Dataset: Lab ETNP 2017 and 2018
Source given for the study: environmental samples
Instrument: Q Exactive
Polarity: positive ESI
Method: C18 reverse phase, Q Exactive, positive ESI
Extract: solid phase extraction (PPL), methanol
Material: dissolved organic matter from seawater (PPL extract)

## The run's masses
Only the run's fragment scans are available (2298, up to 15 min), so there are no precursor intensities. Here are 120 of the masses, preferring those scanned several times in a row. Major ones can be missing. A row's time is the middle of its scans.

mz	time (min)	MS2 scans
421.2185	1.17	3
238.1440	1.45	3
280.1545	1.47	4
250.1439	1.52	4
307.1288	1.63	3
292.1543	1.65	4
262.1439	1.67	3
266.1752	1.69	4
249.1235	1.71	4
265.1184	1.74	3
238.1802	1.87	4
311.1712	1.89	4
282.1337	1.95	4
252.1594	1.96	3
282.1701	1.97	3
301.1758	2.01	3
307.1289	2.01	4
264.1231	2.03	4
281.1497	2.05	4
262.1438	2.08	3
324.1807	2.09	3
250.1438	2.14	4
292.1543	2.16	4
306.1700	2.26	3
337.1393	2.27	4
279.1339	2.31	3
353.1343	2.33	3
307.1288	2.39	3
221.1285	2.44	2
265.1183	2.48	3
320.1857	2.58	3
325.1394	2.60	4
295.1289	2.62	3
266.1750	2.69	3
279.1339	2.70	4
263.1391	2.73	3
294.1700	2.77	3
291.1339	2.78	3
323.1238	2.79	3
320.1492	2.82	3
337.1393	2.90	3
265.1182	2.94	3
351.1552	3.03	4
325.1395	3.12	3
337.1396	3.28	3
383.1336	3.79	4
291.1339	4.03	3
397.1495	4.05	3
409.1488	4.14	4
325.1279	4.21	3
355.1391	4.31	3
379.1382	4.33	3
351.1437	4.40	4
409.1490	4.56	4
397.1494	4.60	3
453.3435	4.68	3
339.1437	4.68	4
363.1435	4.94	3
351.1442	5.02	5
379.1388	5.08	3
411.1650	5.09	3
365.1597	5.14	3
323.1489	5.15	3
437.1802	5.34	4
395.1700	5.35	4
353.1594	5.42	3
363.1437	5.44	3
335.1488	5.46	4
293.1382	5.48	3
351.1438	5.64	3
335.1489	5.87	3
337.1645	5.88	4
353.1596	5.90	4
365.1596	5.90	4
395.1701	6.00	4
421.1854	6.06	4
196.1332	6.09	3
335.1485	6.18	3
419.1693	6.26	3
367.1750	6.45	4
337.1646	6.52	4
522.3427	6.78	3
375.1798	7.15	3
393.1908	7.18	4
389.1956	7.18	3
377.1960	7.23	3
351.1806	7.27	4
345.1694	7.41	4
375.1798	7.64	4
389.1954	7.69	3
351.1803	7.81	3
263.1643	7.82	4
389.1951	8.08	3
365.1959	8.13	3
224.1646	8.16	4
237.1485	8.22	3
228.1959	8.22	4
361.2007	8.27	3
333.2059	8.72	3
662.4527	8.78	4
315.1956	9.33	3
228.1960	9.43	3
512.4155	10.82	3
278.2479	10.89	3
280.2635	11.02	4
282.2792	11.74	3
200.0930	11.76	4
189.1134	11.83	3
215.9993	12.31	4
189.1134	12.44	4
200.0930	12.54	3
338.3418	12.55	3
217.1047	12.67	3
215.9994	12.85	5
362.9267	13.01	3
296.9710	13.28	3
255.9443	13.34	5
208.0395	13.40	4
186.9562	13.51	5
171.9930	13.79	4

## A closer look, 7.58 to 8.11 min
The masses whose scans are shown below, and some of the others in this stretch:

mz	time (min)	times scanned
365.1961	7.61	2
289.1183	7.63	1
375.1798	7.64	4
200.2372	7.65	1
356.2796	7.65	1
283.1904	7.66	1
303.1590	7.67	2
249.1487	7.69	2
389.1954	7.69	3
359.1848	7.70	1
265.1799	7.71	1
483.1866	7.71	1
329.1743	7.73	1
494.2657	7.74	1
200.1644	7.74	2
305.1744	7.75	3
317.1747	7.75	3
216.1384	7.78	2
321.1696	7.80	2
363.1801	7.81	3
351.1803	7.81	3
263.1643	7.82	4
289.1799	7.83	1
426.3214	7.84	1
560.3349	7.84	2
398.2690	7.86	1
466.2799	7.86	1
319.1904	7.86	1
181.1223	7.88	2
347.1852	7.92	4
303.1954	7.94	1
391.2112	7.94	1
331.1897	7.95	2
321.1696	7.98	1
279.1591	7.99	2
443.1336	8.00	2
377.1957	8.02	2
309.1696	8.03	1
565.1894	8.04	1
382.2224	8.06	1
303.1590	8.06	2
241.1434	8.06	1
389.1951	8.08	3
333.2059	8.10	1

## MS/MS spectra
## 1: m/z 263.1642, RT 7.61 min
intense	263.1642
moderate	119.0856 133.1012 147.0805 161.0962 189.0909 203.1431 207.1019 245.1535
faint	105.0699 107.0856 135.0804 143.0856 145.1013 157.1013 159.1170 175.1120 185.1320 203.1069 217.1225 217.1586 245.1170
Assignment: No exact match. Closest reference: Damsin, C=C1C(=O)OC2C1CCC(C)C1CCC(=O)C12C ([M+H]+ 249.1485), shifted by +14.0157 (+CH2). (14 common, 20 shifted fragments) Formula C16H22O3, [M+H]+. The scaffold is a hypothesis.
Assigned peaks:
  m/z 263.1642 C16H23O3+ precursor
  m/z 245.1535 C16H21O2+
  m/z 217.1586 C15H21O+
  m/z 203.1431 C14H19O+
  m/z 203.1069 C13H15O2+
  m/z 189.0909 C12H13O2+
  m/z 185.1320 C14H17+
  m/z 175.1120 C12H15O+
  m/z 161.0962 C11H13O+
  m/z 159.1170 C12H15+
  m/z 157.1013 C12H13+
  m/z 147.0805 C10H11O+
  m/z 145.1013 C11H13+
  m/z 143.0856 C11H11+
  m/z 135.0804 C9H11O+
  m/z 133.1012 C10H13+
  m/z 119.0856 C9H11+
  m/z 107.0856 C8H11+
  m/z 105.0699 C8H9+

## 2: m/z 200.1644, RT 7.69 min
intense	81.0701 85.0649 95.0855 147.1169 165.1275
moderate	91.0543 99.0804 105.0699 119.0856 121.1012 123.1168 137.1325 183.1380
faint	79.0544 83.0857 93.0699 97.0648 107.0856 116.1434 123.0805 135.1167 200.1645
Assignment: The ion is C11H22NO2+. (p = 0.96).
Assigned peaks:
  m/z 200.1645 C11H22NO2+ precursor
  m/z 183.1380 C11H19O2+
  m/z 165.1275 C11H17O+
  m/z 147.1169 C11H15+
  m/z 137.1325 C10H17+
  m/z 123.1168 C9H15+
  m/z 121.1012 C9H13+
  m/z 119.0856 C9H11+
  m/z 107.0856 C8H11+
  m/z 105.0699 C8H9+
  m/z 99.0804 C6H11O+
  m/z 97.0648 C6H9O+
  m/z 95.0855 C7H11+
  m/z 93.0699 C7H9+
  m/z 91.0543 C7H7+
  m/z 85.0649 C5H9O+
  m/z 83.0857 C6H11+
  m/z 81.0701 C6H9+
  m/z 79.0544 C6H7+

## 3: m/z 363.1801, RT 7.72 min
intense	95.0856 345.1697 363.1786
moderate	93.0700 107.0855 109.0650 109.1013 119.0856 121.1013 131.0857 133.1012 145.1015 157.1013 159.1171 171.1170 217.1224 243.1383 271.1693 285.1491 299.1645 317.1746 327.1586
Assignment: C20H27O6+; most likely C20H26O6 as [M+H]+. No structure assigned. (p = 0.91).
Assigned peaks:
  m/z 363.1786 C20H27O6+ precursor
  m/z 345.1697 C20H25O5+
  m/z 327.1586 C20H23O4+
  m/z 317.1746 C19H25O4+
  m/z 299.1645 C19H23O3+
  m/z 285.1491 C18H21O3+
  m/z 271.1693 C18H23O2+
  m/z 243.1383 C16H19O2+
  m/z 217.1224 C14H17O2+
  m/z 171.1170 C13H15+
  m/z 159.1171 C12H15+
  m/z 157.1013 C12H13+
  m/z 145.1015 C11H13+
  m/z 133.1012 C10H13+
  m/z 131.0857 C10H11+
  m/z 121.1013 C9H13+
  m/z 119.0856 C9H11+
  m/z 109.1013 C8H13+
  m/z 109.0650 C7H9O+
  m/z 107.0855 C8H11+
  m/z 95.0856 C7H11+
  m/z 93.0700 C7H9+

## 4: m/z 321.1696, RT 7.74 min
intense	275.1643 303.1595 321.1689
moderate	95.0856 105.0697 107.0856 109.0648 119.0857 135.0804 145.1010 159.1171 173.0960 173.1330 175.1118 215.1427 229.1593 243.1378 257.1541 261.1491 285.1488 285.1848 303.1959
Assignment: C18H25O5+; most likely C18H24O5 as [M+H]+. No structure assigned. (p = 0.90).
Assigned peaks:
  m/z 321.1689 C18H25O5+ precursor
  m/z 303.1595 C18H23O4+
  m/z 285.1488 C18H21O3+
  m/z 275.1643 C17H23O3+
  m/z 261.1491 C16H21O3+
  m/z 257.1541 C17H21O2+
  m/z 243.1378 C16H19O2+
  m/z 229.1593 C16H21O+
  m/z 215.1427 C15H19O+
  m/z 175.1118 C12H15O+
  m/z 173.1330 C13H17+
  m/z 173.0960 C12H13O+
  m/z 159.1171 C12H15+
  m/z 145.1010 C11H13+
  m/z 135.0804 C9H11O+
  m/z 119.0857 C9H11+
  m/z 109.0648 C7H9O+
  m/z 107.0856 C8H11+
  m/z 105.0697 C8H9+
  m/z 95.0856 C7H11+

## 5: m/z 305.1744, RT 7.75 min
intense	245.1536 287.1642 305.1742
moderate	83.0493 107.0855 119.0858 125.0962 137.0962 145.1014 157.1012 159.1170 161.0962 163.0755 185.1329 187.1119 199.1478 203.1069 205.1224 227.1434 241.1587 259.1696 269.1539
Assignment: Level 3: related to the [M+H]+ ion of parthenolide, C=C1C(=O)OC2C1CCC(C)=CCCC1(C)OC21, with +C3H4O (+56.0262 Da). (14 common, 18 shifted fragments) That gives C18H24O4 ([M+H]+). The scaffold is a hypothesis.
Assigned peaks:
  m/z 305.1742 C18H25O4+ precursor
  m/z 287.1642 C18H23O3+
  m/z 269.1539 C18H21O2+
  m/z 259.1696 C17H23O2+
  m/z 245.1536 C16H21O2+
  m/z 241.1587 C17H21O+
  m/z 227.1434 C16H19O+
  m/z 203.1069 C13H15O2+
  m/z 187.1119 C13H15O+
  m/z 185.1329 C14H17+
  m/z 161.0962 C11H13O+
  m/z 159.1170 C12H15+
  m/z 157.1012 C12H13+
  m/z 145.1014 C11H13+
  m/z 137.0962 C9H13O+
  m/z 125.0962 C8H13O+
  m/z 119.0858 C9H11+
  m/z 107.0855 C8H11+

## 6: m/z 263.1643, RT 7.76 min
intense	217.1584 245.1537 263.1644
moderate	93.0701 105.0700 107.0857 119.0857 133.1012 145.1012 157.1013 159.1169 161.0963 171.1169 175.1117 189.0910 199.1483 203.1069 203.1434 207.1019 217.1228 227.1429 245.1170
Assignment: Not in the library, but it fragments like Damsin (C=C1C(=O)OC2C1CCC(C)C1CCC(=O)C12C) offset by +14.0157 = +CH2. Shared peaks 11, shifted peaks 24. That gives C16H22O3 ([M+H]+). Most simply one more CH2 (methylated form or homolog), position undetermined. The scaffold is a hypothesis.
Assigned peaks:
  m/z 263.1644 C16H23O3+ precursor
  m/z 245.1537 C16H21O2+
  m/z 227.1429 C16H19O+
  m/z 217.1584 C15H21O+
  m/z 203.1434 C14H19O+
  m/z 203.1069 C13H15O2+
  m/z 199.1483 C15H19+
  m/z 189.0910 C12H13O2+
  m/z 175.1117 C12H15O+
  m/z 171.1169 C13H15+
  m/z 161.0963 C11H13O+
  m/z 159.1169 C12H15+
  m/z 157.1013 C12H13+
  m/z 145.1012 C11H13+
  m/z 133.1012 C10H13+
  m/z 119.0857 C9H11+
  m/z 107.0857 C8H11+
  m/z 105.0700 C8H9+
  m/z 93.0701 C7H9+

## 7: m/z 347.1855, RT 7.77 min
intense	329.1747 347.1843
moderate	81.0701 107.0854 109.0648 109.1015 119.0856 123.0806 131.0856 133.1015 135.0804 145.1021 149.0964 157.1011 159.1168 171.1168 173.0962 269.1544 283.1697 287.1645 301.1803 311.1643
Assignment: The ion is C20H27O5+. (p = 1.00).
Assigned peaks:
  m/z 347.1843 C20H27O5+ precursor
  m/z 329.1747 C20H25O4+
  m/z 311.1643 C20H23O3+
  m/z 301.1803 C19H25O3+
  m/z 287.1645 C18H23O3+
  m/z 283.1697 C19H23O2+
  m/z 269.1544 C18H21O2+
  m/z 173.0962 C12H13O+
  m/z 171.1168 C13H15+
  m/z 159.1168 C12H15+
  m/z 157.1011 C12H13+
  m/z 149.0964 C10H13O+
  m/z 145.1021 C11H13+
  m/z 135.0804 C9H11O+
  m/z 133.1015 C10H13+
  m/z 131.0856 C10H11+
  m/z 123.0806 C8H11O+
  m/z 119.0856 C9H11+
  m/z 109.1015 C8H13+
  m/z 109.0648 C7H9O+
  m/z 107.0854 C8H11+
  m/z 81.0701 C6H9+

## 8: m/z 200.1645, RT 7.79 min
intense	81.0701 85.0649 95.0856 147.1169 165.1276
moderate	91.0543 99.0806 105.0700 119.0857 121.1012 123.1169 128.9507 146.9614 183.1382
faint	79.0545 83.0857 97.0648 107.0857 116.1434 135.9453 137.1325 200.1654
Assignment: The ion is C11H22NO2+. (p = 0.96).
Assigned peaks:
  m/z 200.1654 C11H22NO2+ precursor
  m/z 183.1382 C11H19O2+
  m/z 165.1276 C11H17O+
  m/z 147.1169 C11H15+
  m/z 137.1325 C10H17+
  m/z 123.1169 C9H15+
  m/z 121.1012 C9H13+
  m/z 119.0857 C9H11+
  m/z 116.1434 C7H18N+
  m/z 107.0857 C8H11+
  m/z 105.0700 C8H9+
  m/z 99.0806 C6H11O+
  m/z 97.0648 C6H9O+
  m/z 95.0856 C7H11+
  m/z 91.0543 C7H7+
  m/z 85.0649 C5H9O+
  m/z 83.0857 C6H11+
  m/z 81.0701 C6H9+
  m/z 79.0545 C6H7+

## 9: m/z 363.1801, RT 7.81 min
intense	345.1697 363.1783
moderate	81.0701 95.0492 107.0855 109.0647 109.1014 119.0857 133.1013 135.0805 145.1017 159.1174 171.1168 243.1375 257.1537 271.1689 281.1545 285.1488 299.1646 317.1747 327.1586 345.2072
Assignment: The ion is C20H27O6+. (p = 1.00).
Assigned peaks:
  m/z 363.1783 C20H27O6+ precursor
  m/z 345.1697 C20H25O5+
  m/z 327.1586 C20H23O4+
  m/z 317.1747 C19H25O4+
  m/z 299.1646 C19H23O3+
  m/z 285.1488 C18H21O3+
  m/z 281.1545 C19H21O2+
  m/z 271.1689 C18H23O2+
  m/z 257.1537 C17H21O2+
  m/z 243.1375 C16H19O2+
  m/z 171.1168 C13H15+
  m/z 159.1174 C12H15+
  m/z 145.1017 C11H13+
  m/z 135.0805 C9H11O+
  m/z 133.1013 C10H13+
  m/z 119.0857 C9H11+
  m/z 109.1014 C8H13+
  m/z 109.0647 C7H9O+
  m/z 107.0855 C8H11+
  m/z 95.0492 C6H7O+
  m/z 81.0701 C6H9+

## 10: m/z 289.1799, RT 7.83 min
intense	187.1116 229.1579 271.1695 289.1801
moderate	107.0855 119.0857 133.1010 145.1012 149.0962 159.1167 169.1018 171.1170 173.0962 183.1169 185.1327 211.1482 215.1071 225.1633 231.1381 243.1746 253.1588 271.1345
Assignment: The ion is C18H25O3+. (p = 1.00).
Assigned peaks:
  m/z 289.1801 C18H25O3+ precursor
  m/z 271.1695 C18H23O2+
  m/z 253.1588 C18H21O+
  m/z 243.1746 C17H23O+
  m/z 231.1381 C15H19O2+
  m/z 225.1633 C17H21+
  m/z 215.1071 C14H15O2+
  m/z 211.1482 C16H19+
  m/z 187.1116 C13H15O+
  m/z 185.1327 C14H17+
  m/z 183.1169 C14H15+
  m/z 173.0962 C12H13O+
  m/z 171.1170 C13H15+
  m/z 169.1018 C13H13+
  m/z 159.1167 C12H15+
  m/z 149.0962 C10H13O+
  m/z 145.1012 C11H13+
  m/z 133.1010 C10H13+
  m/z 119.0857 C9H11+
  m/z 107.0855 C8H11+

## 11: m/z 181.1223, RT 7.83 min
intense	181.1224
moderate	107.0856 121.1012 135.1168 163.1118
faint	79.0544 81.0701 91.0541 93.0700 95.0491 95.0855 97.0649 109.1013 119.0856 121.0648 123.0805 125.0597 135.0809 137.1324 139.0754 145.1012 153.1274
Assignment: Level 2: Dihydroactinidiolide | C11H16O2 | [M+H]+ | CC1(C)CCCC2(C)OC(=O)C=C12. Compound class: Organoheterocyclic compounds > Benzofurans.
Assigned peaks:
  m/z 181.1224 C11H17O2+ precursor
  m/z 163.1118 C11H15O+
  m/z 153.1274 C10H17O+
  m/z 145.1012 C11H13+
  m/z 139.0754 C8H11O2+
  m/z 137.1324 C10H17+
  m/z 135.1168 C10H15+
  m/z 125.0597 C7H9O2+
  m/z 123.0805 C8H11O+
  m/z 121.1012 C9H13+
  m/z 121.0648 C8H9O+
  m/z 119.0856 C9H11+
  m/z 109.1013 C8H13+
  m/z 107.0856 C8H11+
  m/z 97.0649 C6H9O+
  m/z 95.0855 C7H11+
  m/z 93.0700 C7H9+
  m/z 91.0541 C7H7+
  m/z 81.0701 C6H9+
  m/z 79.0544 C6H7+

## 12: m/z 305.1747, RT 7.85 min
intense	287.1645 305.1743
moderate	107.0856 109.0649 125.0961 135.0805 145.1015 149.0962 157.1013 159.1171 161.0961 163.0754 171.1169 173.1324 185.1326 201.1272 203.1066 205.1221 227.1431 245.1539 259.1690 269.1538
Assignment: The ion is C18H25O4+. (p = 1.00).
Assigned peaks:
  m/z 305.1743 C18H25O4+ precursor
  m/z 287.1645 C18H23O3+
  m/z 269.1538 C18H21O2+
  m/z 259.1690 C17H23O2+
  m/z 245.1539 C16H21O2+
  m/z 227.1431 C16H19O+
  m/z 205.1221 C13H17O2+
  m/z 203.1066 C13H15O2+
  m/z 201.1272 C14H17O+
  m/z 185.1326 C14H17+
  m/z 173.1324 C13H17+
  m/z 171.1169 C13H15+
  m/z 163.0754 C10H11O2+
  m/z 161.0961 C11H13O+
  m/z 159.1171 C12H15+
  m/z 157.1013 C12H13+
  m/z 149.0962 C10H13O+
  m/z 145.1015 C11H13+
  m/z 135.0805 C9H11O+
  m/z 125.0961 C8H13O+
  m/z 109.0649 C7H9O+
  m/z 107.0856 C8H11+

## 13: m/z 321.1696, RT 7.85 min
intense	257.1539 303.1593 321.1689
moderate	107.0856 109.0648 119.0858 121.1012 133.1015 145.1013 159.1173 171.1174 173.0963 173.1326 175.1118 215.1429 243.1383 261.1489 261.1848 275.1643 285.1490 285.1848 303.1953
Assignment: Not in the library, but it fragments like Burrodin (C=C1C(=O)OC2CC(C)C3C(O)CC(=O)C3(C)CC12) offset by +56.0262 = +C3H4O. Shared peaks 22, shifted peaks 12. That gives C18H24O5 ([M+H]+). Treat the relationship as a lead only.
Assigned peaks:
  m/z 321.1689 C18H25O5+ precursor
  m/z 303.1593 C18H23O4+
  m/z 285.1490 C18H21O3+
  m/z 275.1643 C17H23O3+
  m/z 261.1489 C16H21O3+
  m/z 257.1539 C17H21O2+
  m/z 243.1383 C16H19O2+
  m/z 215.1429 C15H19O+
  m/z 175.1118 C12H15O+
  m/z 173.1326 C13H17+
  m/z 173.0963 C12H13O+
  m/z 159.1173 C12H15+
  m/z 145.1013 C11H13+
  m/z 133.1015 C10H13+
  m/z 121.1012 C9H13+
  m/z 119.0858 C9H11+
  m/z 109.0648 C7H9O+
  m/z 107.0856 C8H11+

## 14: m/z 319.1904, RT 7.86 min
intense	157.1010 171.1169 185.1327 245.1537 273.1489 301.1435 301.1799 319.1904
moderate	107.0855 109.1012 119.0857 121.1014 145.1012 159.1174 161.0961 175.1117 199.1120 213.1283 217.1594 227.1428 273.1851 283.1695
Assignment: The ion is C19H27O4+. (p = 1.00).
Assigned peaks:
  m/z 319.1904 C19H27O4+ precursor
  m/z 301.1799 C19H25O3+
  m/z 283.1695 C19H23O2+
  m/z 273.1851 C18H25O2+
  m/z 273.1489 C17H21O3+
  m/z 245.1537 C16H21O2+
  m/z 227.1428 C16H19O+
  m/z 217.1594 C15H21O+
  m/z 213.1283 C15H17O+
  m/z 199.1120 C14H15O+
  m/z 185.1327 C14H17+
  m/z 175.1117 C12H15O+
  m/z 171.1169 C13H15+
  m/z 161.0961 C11H13O+
  m/z 159.1174 C12H15+
  m/z 157.1010 C12H13+
  m/z 145.1012 C11H13+
  m/z 121.1014 C9H13+
  m/z 119.0857 C9H11+
  m/z 109.1012 C8H13+
  m/z 107.0855 C8H11+

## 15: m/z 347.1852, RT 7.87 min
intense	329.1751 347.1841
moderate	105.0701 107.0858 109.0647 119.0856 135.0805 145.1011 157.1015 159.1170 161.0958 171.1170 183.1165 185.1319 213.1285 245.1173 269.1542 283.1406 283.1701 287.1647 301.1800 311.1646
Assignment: The ion is C20H27O5+. (p = 1.00).
Assigned peaks:
  m/z 347.1841 C20H27O5+ precursor
  m/z 329.1751 C20H25O4+
  m/z 311.1646 C20H23O3+
  m/z 301.1800 C19H25O3+
  m/z 287.1647 C18H23O3+
  m/z 283.1701 C19H23O2+
  m/z 269.1542 C18H21O2+
  m/z 245.1173 C15H17O3+
  m/z 213.1285 C15H17O+
  m/z 185.1319 C14H17+
  m/z 183.1165 C14H15+
  m/z 171.1170 C13H15+
  m/z 161.0958 C11H13O+
  m/z 159.1170 C12H15+
  m/z 157.1015 C12H13+
  m/z 145.1011 C11H13+
  m/z 135.0805 C9H11O+
  m/z 119.0856 C9H11+
  m/z 109.0647 C7H9O+
  m/z 107.0858 C8H11+
  m/z 105.0701 C8H9+

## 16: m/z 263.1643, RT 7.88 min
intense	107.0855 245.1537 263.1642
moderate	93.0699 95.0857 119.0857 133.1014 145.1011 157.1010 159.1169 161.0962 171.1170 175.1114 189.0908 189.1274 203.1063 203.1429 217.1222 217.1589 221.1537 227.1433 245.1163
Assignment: The ion is C16H23O3+. (p = 1.00).
Assigned peaks:
  m/z 263.1642 C16H23O3+ precursor
  m/z 245.1537 C16H21O2+
  m/z 227.1433 C16H19O+
  m/z 221.1537 C14H21O2+
  m/z 217.1589 C15H21O+
  m/z 217.1222 C14H17O2+
  m/z 203.1429 C14H19O+
  m/z 203.1063 C13H15O2+
  m/z 189.1274 C13H17O+
  m/z 189.0908 C12H13O2+
  m/z 175.1114 C12H15O+
  m/z 171.1170 C13H15+
  m/z 161.0962 C11H13O+
  m/z 159.1169 C12H15+
  m/z 157.1010 C12H13+
  m/z 145.1011 C11H13+
  m/z 133.1014 C10H13+
  m/z 119.0857 C9H11+
  m/z 107.0855 C8H11+
  m/z 95.0857 C7H11+
  m/z 93.0699 C7H9+

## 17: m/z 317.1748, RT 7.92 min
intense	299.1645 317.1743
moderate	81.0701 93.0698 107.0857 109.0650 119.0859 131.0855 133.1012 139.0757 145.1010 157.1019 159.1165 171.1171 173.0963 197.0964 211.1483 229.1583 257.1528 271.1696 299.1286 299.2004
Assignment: The ion is C19H25O4+. (p = 1.00).
Assigned peaks:
  m/z 317.1743 C19H25O4+ precursor
  m/z 299.1645 C19H23O3+
  m/z 271.1696 C18H23O2+
  m/z 229.1583 C16H21O+
  m/z 211.1483 C16H19+
  m/z 197.0964 C14H13O+
  m/z 173.0963 C12H13O+
  m/z 171.1171 C13H15+
  m/z 159.1165 C12H15+
  m/z 157.1019 C12H13+
  m/z 145.1010 C11H13+
  m/z 139.0757 C8H11O2+
  m/z 133.1012 C10H13+
  m/z 131.0855 C10H11+
  m/z 119.0859 C9H11+
  m/z 109.0650 C7H9O+
  m/z 107.0857 C8H11+
  m/z 93.0698 C7H9+
  m/z 81.0701 C6H9+

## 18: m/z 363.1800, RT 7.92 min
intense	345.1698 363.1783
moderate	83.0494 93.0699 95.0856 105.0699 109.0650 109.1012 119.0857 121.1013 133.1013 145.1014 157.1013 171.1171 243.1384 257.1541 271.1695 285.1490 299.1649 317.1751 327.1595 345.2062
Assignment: The ion is C20H27O6+. (p = 0.99).
Assigned peaks:
  m/z 363.1783 C20H27O6+ precursor
  m/z 345.1698 C20H25O5+
  m/z 327.1595 C20H23O4+
  m/z 317.1751 C19H25O4+
  m/z 299.1649 C19H23O3+
  m/z 285.1490 C18H21O3+
  m/z 271.1695 C18H23O2+
  m/z 257.1541 C17H21O2+
  m/z 243.1384 C16H19O2+
  m/z 171.1171 C13H15+
  m/z 157.1013 C12H13+
  m/z 145.1014 C11H13+
  m/z 133.1013 C10H13+
  m/z 121.1013 C9H13+
  m/z 119.0857 C9H11+
  m/z 109.1012 C8H13+
  m/z 109.0650 C7H9O+
  m/z 105.0699 C8H9+
  m/z 95.0856 C7H11+
  m/z 93.0699 C7H9+
  m/z 83.0494 C5H7O+

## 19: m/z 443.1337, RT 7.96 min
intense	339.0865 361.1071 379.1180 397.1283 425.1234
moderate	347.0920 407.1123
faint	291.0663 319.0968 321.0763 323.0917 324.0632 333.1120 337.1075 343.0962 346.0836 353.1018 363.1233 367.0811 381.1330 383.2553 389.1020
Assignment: The ion is C23H23O9+. (p = 1.00).
Assigned peaks:
  m/z 425.1234 C23H21O8+
  m/z 407.1123 C23H19O7+
  m/z 397.1283 C22H21O7+
  m/z 389.1020 C23H17O6+
  m/z 379.1180 C22H19O6+
  m/z 363.1233 C22H19O5+
  m/z 361.1071 C22H17O5+
  m/z 353.1018 C20H17O6+
  m/z 347.0920 C21H15O5+
  m/z 339.0865 C19H15O6+
  m/z 337.1075 C20H17O5+
  m/z 333.1120 C21H17O4+
  m/z 323.0917 C19H15O5+
  m/z 321.0763 C19H13O5+
  m/z 319.0968 C20H15O4+
  m/z 291.0663 C18H11O4+

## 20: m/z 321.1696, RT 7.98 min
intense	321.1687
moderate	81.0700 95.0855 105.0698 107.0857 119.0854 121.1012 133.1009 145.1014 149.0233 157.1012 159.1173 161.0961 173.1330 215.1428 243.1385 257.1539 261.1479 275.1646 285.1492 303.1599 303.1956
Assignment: C18H25O5+; most likely C18H24O5 as [M+H]+. No structure assigned. (p = 0.87).
Assigned peaks:
  m/z 321.1687 C18H25O5+ precursor
  m/z 303.1599 C18H23O4+
  m/z 285.1492 C18H21O3+
  m/z 275.1646 C17H23O3+
  m/z 261.1479 C16H21O3+
  m/z 257.1539 C17H21O2+
  m/z 243.1385 C16H19O2+
  m/z 215.1428 C15H19O+
  m/z 173.1330 C13H17+
  m/z 161.0961 C11H13O+
  m/z 159.1173 C12H15+
  m/z 157.1012 C12H13+
  m/z 149.0233 C8H5O3+
  m/z 145.1014 C11H13+
  m/z 133.1009 C10H13+
  m/z 121.1012 C9H13+
  m/z 119.0854 C9H11+
  m/z 107.0857 C8H11+
  m/z 105.0698 C8H9+
  m/z 95.0855 C7H11+
  m/z 81.0700 C6H9+

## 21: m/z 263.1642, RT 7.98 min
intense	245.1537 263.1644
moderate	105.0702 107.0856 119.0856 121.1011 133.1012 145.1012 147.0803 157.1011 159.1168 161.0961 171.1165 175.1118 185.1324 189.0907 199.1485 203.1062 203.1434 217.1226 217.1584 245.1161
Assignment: Level 3: related to the [M+H]+ ion of Damsin, C=C1C(=O)OC2C1CCC(C)C1CCC(=O)C12C, with +CH2 (+14.0157 Da). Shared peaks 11, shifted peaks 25. Formula C16H22O3, [M+H]+. Treat the relationship as a lead only.
Assigned peaks:
  m/z 263.1644 C16H23O3+ precursor
  m/z 245.1537 C16H21O2+
  m/z 217.1584 C15H21O+
  m/z 203.1434 C14H19O+
  m/z 203.1062 C13H15O2+
  m/z 199.1485 C15H19+
  m/z 189.0907 C12H13O2+
  m/z 185.1324 C14H17+
  m/z 175.1118 C12H15O+
  m/z 171.1165 C13H15+
  m/z 161.0961 C11H13O+
  m/z 159.1168 C12H15+
  m/z 157.1011 C12H13+
  m/z 147.0803 C10H11O+
  m/z 145.1012 C11H13+
  m/z 133.1012 C10H13+
  m/z 121.1011 C9H13+
  m/z 119.0856 C9H11+
  m/z 107.0856 C8H11+
  m/z 105.0702 C8H9+

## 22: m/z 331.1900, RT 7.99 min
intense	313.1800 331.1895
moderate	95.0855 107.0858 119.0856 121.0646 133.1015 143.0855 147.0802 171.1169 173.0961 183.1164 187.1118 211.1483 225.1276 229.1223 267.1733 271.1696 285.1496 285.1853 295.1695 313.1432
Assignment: The ion is C20H27O4+. (p = 1.00).
Assigned peaks:
  m/z 331.1895 C20H27O4+ precursor
  m/z 313.1800 C20H25O3+
  m/z 295.1695 C20H23O2+
  m/z 285.1853 C19H25O2+
  m/z 285.1496 C18H21O3+
  m/z 271.1696 C18H23O2+
  m/z 229.1223 C15H17O2+
  m/z 225.1276 C16H17O+
  m/z 211.1483 C16H19+
  m/z 187.1118 C13H15O+
  m/z 183.1164 C14H15+
  m/z 173.0961 C12H13O+
  m/z 171.1169 C13H15+
  m/z 147.0802 C10H11O+
  m/z 143.0855 C11H11+
  m/z 133.1015 C10H13+
  m/z 121.0646 C8H9O+
  m/z 119.0856 C9H11+
  m/z 107.0858 C8H11+
  m/z 95.0855 C7H11+

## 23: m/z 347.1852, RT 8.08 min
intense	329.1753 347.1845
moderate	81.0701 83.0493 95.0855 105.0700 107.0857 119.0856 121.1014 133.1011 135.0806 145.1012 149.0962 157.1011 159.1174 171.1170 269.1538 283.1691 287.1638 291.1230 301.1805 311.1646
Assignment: The ion is C20H27O5+. (p = 0.99).
Assigned peaks:
  m/z 347.1845 C20H27O5+ precursor
  m/z 329.1753 C20H25O4+
  m/z 311.1646 C20H23O3+
  m/z 301.1805 C19H25O3+
  m/z 291.1230 C16H19O5+
  m/z 287.1638 C18H23O3+
  m/z 283.1691 C19H23O2+
  m/z 269.1538 C18H21O2+
  m/z 171.1170 C13H15+
  m/z 159.1174 C12H15+
  m/z 157.1011 C12H13+
  m/z 149.0962 C10H13O+
  m/z 145.1012 C11H13+
  m/z 135.0806 C9H11O+
  m/z 133.1011 C10H13+
  m/z 121.1014 C9H13+
  m/z 119.0856 C9H11+
  m/z 107.0857 C8H11+
  m/z 105.0700 C8H9+
  m/z 95.0855 C7H11+
  m/z 83.0493 C5H7O+
  m/z 81.0701 C6H9+

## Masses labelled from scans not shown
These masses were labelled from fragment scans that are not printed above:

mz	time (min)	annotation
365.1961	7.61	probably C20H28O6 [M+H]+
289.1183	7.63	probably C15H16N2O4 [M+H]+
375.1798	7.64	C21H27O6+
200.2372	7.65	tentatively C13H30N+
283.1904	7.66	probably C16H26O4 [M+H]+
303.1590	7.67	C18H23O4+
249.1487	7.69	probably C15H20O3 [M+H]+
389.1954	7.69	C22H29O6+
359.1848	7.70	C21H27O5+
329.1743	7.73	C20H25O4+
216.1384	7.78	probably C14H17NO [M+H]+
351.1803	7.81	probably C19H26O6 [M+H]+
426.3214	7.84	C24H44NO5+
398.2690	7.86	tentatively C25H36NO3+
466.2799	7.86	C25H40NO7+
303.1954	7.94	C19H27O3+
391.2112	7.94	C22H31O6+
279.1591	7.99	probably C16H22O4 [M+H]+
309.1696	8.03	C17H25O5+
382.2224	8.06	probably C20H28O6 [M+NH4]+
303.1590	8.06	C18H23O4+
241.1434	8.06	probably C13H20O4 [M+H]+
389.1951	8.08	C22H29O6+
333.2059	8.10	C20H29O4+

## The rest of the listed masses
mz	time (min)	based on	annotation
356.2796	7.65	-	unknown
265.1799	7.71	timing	probably [M+H-H2O]+ of the molecule that gives 283.1904 (C16H26O4)
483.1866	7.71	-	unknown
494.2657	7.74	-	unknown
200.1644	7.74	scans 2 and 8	C11H22NO2+
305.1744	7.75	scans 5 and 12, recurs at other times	probably C18H24O4 [M+H]+ (perhaps background, or a peak's tail)
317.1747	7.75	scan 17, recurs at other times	C19H25O4+ (perhaps background, or a peak's tail)
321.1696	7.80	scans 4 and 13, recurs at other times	probably C18H24O5 [M+H]+ (perhaps background, or a peak's tail)
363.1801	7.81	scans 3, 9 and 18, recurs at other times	probably C20H26O6 [M+H]+ (perhaps background, or a peak's tail)
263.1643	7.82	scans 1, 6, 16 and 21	probably C16H22O3 [M+H]+
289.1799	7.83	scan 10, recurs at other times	C18H25O3+ (perhaps background, or a peak's tail)
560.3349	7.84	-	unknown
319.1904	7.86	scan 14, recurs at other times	C19H27O4+ (perhaps background, or a peak's tail)
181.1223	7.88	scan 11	putatively Dihydroactinidiolide, C11H16O2 [M+H]+
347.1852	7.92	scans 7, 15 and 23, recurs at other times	C20H27O5+ (perhaps background, or a peak's tail)
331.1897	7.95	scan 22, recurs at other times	C20H27O4+ (perhaps background, or a peak's tail)
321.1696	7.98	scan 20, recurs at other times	probably C18H24O5 [M+H]+ (perhaps background, or a peak's tail)
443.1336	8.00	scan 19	C23H23O9+
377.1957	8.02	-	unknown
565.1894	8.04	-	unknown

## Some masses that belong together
- At 7.66 min, 2 masses probably come from one molecule, C16H26O4: 283.1904 [M+H]+ and 265.1799 [M+H-H2O]+.